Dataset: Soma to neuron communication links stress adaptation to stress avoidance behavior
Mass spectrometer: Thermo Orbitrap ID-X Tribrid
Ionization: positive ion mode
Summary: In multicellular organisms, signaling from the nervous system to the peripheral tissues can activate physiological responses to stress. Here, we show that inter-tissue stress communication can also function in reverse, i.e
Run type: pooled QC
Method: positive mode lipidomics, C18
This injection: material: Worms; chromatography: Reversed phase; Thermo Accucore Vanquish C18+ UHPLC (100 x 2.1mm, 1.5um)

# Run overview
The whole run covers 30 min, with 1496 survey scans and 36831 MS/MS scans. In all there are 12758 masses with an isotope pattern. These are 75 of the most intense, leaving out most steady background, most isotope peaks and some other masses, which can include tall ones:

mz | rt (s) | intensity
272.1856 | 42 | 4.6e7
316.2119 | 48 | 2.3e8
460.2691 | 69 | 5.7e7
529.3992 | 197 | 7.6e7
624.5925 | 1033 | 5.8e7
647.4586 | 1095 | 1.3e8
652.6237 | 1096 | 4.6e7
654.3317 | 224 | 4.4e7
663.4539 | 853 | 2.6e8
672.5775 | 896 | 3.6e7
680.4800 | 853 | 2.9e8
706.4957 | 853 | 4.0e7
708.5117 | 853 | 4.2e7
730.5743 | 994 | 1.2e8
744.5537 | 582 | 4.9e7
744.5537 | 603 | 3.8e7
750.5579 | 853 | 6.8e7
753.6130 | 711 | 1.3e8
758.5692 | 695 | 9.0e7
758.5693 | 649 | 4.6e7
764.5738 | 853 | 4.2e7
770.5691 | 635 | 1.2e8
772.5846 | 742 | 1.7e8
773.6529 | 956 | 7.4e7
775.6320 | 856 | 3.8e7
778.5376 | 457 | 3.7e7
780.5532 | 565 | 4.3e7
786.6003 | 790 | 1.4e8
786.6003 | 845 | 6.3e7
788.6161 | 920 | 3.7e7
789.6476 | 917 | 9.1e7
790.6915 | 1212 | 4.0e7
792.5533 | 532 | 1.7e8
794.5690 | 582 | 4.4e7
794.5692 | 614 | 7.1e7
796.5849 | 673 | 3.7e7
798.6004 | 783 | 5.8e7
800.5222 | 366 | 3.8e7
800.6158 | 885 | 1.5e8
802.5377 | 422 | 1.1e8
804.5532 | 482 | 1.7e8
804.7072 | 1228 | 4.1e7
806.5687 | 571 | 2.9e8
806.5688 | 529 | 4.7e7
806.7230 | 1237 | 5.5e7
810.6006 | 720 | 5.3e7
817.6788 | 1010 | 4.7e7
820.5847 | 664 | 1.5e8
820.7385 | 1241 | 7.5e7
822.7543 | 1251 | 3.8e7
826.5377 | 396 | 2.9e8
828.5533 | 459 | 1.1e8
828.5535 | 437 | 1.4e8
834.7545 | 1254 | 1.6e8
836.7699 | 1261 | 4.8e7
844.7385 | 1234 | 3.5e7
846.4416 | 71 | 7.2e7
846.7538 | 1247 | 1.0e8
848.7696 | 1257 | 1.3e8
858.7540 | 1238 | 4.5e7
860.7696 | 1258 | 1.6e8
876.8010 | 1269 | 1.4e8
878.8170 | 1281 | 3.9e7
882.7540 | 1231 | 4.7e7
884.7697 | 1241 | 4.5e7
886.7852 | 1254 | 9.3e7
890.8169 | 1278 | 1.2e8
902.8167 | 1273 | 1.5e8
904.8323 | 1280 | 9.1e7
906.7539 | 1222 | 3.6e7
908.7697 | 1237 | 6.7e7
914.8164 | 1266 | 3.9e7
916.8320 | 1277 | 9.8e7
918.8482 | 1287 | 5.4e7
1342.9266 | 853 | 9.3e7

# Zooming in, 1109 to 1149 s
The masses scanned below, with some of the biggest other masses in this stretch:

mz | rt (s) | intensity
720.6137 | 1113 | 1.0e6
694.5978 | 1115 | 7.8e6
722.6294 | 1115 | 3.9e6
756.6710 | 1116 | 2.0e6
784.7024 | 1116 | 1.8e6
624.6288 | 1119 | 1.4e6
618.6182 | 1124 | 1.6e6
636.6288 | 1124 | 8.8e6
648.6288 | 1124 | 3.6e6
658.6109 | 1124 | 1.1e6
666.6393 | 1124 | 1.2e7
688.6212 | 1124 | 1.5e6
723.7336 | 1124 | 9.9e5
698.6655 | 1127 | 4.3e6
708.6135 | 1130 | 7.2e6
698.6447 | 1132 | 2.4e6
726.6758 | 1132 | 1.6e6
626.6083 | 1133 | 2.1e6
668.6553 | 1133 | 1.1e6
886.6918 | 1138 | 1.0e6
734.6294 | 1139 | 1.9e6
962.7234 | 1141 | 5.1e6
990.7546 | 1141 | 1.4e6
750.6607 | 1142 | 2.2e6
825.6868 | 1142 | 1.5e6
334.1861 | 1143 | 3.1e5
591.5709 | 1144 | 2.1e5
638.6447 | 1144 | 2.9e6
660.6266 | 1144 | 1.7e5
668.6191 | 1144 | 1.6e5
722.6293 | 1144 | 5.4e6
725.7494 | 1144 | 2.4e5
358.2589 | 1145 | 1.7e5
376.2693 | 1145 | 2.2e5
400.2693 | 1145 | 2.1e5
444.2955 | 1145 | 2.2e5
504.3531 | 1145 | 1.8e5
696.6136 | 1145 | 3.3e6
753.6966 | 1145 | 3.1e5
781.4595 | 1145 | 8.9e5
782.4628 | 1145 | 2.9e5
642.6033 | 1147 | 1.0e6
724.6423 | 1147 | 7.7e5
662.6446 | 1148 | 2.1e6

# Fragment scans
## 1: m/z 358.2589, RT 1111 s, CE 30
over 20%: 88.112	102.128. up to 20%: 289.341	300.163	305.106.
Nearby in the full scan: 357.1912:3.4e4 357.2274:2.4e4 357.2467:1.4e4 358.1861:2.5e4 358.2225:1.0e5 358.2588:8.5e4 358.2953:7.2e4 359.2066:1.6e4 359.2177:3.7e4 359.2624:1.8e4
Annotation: The ion is C19H36NO5+. (p = 0.90).
Fragment ions:
  102.128 = C6H16N+
  88.112 = C5H14N+

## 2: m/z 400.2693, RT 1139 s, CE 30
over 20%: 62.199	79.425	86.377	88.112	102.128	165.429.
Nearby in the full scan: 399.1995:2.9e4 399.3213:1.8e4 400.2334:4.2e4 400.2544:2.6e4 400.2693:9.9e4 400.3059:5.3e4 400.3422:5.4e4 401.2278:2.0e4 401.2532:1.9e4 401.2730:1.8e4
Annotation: Best ion formula, uncertain: C21H38NO6+. Another ion of the same compound would help confirm this. (p = 0.84) The spectrum may be mixed.
Fragment ions:
  102.128 = C6H16N+
  88.112 = C5H14N+

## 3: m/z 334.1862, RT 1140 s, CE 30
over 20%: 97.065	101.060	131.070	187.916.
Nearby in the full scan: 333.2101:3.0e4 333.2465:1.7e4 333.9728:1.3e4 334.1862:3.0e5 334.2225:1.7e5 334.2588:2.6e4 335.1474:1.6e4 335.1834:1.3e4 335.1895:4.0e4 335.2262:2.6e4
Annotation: Ion C15H28NO7+, likely [M+NH4]+ of C15H24O7; structure open. A better scan would help confirm this. (p = 0.75).
Fragment ions:
  131.070 = C6H11O3+
  101.060 = C5H9O2+
  97.065 = C6H9O+

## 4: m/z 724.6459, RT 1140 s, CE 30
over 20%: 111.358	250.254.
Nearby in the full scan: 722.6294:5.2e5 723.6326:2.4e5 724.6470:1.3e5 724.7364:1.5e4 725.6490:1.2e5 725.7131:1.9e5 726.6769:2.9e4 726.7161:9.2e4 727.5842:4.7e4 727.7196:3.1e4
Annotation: Best ion formula, uncertain: C44H86NO6+. A better scan would help confirm this. (p = 0.70).
Fragment ions:
  250.254 = C17H32N+

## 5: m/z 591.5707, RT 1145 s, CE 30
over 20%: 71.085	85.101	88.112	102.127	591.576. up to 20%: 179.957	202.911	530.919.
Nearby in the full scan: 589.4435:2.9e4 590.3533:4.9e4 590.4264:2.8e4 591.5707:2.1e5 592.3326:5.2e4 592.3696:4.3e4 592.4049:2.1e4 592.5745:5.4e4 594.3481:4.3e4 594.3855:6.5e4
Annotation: Low-mass fragments fit 102.127 C6H16N+, 88.112 C5H14N+, 85.101 C6H13+, 71.085 C5H11+.

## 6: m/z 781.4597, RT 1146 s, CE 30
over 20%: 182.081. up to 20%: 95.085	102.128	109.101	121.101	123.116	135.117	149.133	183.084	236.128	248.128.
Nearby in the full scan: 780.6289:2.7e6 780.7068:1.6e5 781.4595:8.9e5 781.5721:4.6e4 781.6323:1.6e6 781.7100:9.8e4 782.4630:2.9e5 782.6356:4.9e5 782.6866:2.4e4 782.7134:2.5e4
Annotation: Low-mass fragments fit 149.133 C11H17+, 135.117 C10H15+, 123.116 C9H15+, 121.101 C9H13+, 109.101 C8H13+, 102.128 C6H16N+, 95.085 C7H11+. The spectrum may be mixed.

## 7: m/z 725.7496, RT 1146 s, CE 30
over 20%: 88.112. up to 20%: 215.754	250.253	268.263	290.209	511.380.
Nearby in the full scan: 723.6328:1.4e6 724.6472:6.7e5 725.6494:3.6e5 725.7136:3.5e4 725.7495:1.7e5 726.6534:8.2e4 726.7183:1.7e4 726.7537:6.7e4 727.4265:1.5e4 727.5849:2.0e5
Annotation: Low-mass fragments fit 88.112 C5H14N+. Candidate ion formulas, none certain: C46H97N2O3+, score 0.32. The spectrum may be mixed.

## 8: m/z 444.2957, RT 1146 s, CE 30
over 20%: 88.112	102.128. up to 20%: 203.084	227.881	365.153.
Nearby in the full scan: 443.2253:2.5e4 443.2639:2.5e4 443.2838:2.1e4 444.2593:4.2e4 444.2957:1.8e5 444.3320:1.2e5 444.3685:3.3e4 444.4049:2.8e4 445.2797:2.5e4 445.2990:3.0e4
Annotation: Low-mass fragments fit 102.128 C6H16N+, 88.112 C5H14N+. Candidate ion formulas, none certain: C23H42NO7+, score 0.39. The spectrum may be mixed.

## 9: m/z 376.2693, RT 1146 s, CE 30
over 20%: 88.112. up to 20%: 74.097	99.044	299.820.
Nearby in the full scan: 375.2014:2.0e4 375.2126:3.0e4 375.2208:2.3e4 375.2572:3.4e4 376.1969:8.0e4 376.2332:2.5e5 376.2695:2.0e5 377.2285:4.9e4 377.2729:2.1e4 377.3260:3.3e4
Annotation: Best ion formula, uncertain: C19H38NO6+. (p = 0.90) The spectrum may be mixed.
Fragment ions:
  99.044 = C5H7O2+
  88.112 = C5H14N+
  74.097 = C4H12N+

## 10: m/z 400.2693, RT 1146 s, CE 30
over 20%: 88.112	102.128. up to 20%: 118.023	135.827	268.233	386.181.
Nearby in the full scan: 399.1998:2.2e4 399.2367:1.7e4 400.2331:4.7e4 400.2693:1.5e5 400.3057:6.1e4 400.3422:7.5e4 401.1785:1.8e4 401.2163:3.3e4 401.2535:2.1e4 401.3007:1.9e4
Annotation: Best ion formula, uncertain: C21H38NO6+. Another ion of the same compound would help confirm this. (p = 0.81) The spectrum may be mixed.
Fragment ions:
  102.128 = C6H16N+
  88.112 = C5H14N+

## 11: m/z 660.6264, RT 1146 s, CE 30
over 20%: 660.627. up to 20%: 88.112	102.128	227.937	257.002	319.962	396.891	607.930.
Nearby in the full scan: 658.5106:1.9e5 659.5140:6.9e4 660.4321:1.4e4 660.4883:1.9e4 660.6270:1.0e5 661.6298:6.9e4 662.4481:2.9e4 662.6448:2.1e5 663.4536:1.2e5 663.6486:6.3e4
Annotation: The ion is C41H83NNaO3+. Another ion of the same compound would help confirm this.

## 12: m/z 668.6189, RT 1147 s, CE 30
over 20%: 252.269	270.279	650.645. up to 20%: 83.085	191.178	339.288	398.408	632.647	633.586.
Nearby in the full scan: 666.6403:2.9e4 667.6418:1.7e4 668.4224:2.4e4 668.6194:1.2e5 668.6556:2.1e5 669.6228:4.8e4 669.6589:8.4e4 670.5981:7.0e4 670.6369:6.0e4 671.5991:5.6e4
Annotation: The ion is C41H82NO5+. Some main peaks are unassigned, so the spectrum may be mixed. The spectrum may be mixed.

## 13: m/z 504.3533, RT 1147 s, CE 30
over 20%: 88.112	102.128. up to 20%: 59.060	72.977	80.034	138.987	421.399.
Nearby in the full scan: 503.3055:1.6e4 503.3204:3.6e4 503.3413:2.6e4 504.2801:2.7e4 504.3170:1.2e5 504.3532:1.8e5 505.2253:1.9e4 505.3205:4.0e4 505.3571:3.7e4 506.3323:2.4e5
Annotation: Candidate ion formulas, none certain: C26H50NO8+, score 0.82. Assuming C26H50NO8+: fragments: 102.128 C6H16N+, 88.112 C5H14N+, 80.034 CH6NO3+.

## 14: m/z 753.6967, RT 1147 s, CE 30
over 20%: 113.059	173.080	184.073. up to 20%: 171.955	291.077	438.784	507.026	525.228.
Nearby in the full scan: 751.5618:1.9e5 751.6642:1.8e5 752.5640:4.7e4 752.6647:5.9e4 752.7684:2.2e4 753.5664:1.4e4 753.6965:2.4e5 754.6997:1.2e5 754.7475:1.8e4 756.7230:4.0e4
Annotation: Candidate ion formulas, none certain: C47H93O6+, score 0.64. The first would be C47H92O6 as [M+H]+. Assuming C47H93O6+: fragment formulas: 173.080 C8H13O4+, 113.059 C6H9O2+.

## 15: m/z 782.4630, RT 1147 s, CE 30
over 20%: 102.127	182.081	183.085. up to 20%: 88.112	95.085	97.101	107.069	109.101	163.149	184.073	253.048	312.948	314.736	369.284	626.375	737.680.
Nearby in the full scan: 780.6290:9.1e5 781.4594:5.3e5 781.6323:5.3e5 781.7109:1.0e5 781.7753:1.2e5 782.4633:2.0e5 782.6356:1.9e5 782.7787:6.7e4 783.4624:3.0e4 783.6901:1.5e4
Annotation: Low-mass fragments fit 109.101 C8H13+, 102.127 C6H16N+, 97.101 C7H13+, 95.085 C7H11+, 88.112 C5H14N+. The spectrum may be mixed.

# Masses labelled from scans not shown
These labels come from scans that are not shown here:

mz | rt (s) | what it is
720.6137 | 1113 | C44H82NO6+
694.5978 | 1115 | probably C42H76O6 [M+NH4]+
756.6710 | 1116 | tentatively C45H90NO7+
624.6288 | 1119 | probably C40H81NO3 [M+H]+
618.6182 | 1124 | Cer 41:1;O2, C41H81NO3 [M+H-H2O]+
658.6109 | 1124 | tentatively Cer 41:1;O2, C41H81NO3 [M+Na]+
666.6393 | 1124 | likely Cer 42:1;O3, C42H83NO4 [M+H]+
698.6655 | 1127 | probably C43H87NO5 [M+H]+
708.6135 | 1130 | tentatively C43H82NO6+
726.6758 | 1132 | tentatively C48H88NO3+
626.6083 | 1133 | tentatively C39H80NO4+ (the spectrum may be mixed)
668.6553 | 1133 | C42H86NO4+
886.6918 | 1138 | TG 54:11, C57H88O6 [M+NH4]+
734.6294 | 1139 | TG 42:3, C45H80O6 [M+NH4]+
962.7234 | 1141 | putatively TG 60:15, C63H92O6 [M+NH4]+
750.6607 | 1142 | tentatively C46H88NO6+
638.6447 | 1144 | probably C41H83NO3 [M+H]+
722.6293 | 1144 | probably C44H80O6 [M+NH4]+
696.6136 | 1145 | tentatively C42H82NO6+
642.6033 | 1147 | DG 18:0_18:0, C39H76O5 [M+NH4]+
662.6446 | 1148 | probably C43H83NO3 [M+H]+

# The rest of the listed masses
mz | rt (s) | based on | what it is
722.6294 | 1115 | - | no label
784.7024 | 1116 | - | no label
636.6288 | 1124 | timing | probably [M+H]+ of the molecule that gives 618.6182 (Cer 41:1;O2)
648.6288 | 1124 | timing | probably [M+H-H2O]+ of the molecule that gives 666.6393 (likely Cer 42:1;O3)
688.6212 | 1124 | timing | probably [M+Na]+ of the molecule that gives 666.6393 (likely Cer 42:1;O3)
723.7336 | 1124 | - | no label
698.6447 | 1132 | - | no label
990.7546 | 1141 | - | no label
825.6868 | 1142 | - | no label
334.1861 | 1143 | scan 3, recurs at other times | probably C15H24O7 [M+NH4]+ (perhaps background, or a peak's tail)
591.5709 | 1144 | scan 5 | no label
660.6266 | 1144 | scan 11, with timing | probably [M+Na]+ of the molecule that gives 638.6447 (C41H83NO3)
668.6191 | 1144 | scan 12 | probably C41H82NO5+ (the spectrum may be mixed)
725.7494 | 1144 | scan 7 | no label
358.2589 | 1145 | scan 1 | C19H36NO5+
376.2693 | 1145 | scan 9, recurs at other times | tentatively C19H38NO6+ (the spectrum may be mixed) (perhaps background, or a peak's tail)
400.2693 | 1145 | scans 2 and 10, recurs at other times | tentatively C21H38NO6+ (the spectrum may be mixed) (perhaps background, or a peak's tail)
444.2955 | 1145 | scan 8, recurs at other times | no label (perhaps background, or a peak's tail)
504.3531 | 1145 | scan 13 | no label
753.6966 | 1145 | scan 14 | no label
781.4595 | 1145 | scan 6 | no label
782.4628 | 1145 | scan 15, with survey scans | probably an isotope peak of 781.4595
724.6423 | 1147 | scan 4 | tentatively C44H86NO6+

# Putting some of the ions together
- At 1124 s, 3 masses probably come from one molecule, likely Cer 42:1;O3 (C42H83NO4): 666.6393 [M+H]+, 688.6212 [M+Na]+ and 648.6288 [M+H-H2O]+.
- At 1124 s, 2 masses probably come from one molecule, Cer 41:1;O2 (C41H81NO3): 618.6182 [M+H-H2O]+ and 636.6288 [M+H]+.
- At 1144 s, 2 masses probably come from one molecule, C41H83NO3: 638.6447 [M+H]+ and 660.6266 [M+Na]+.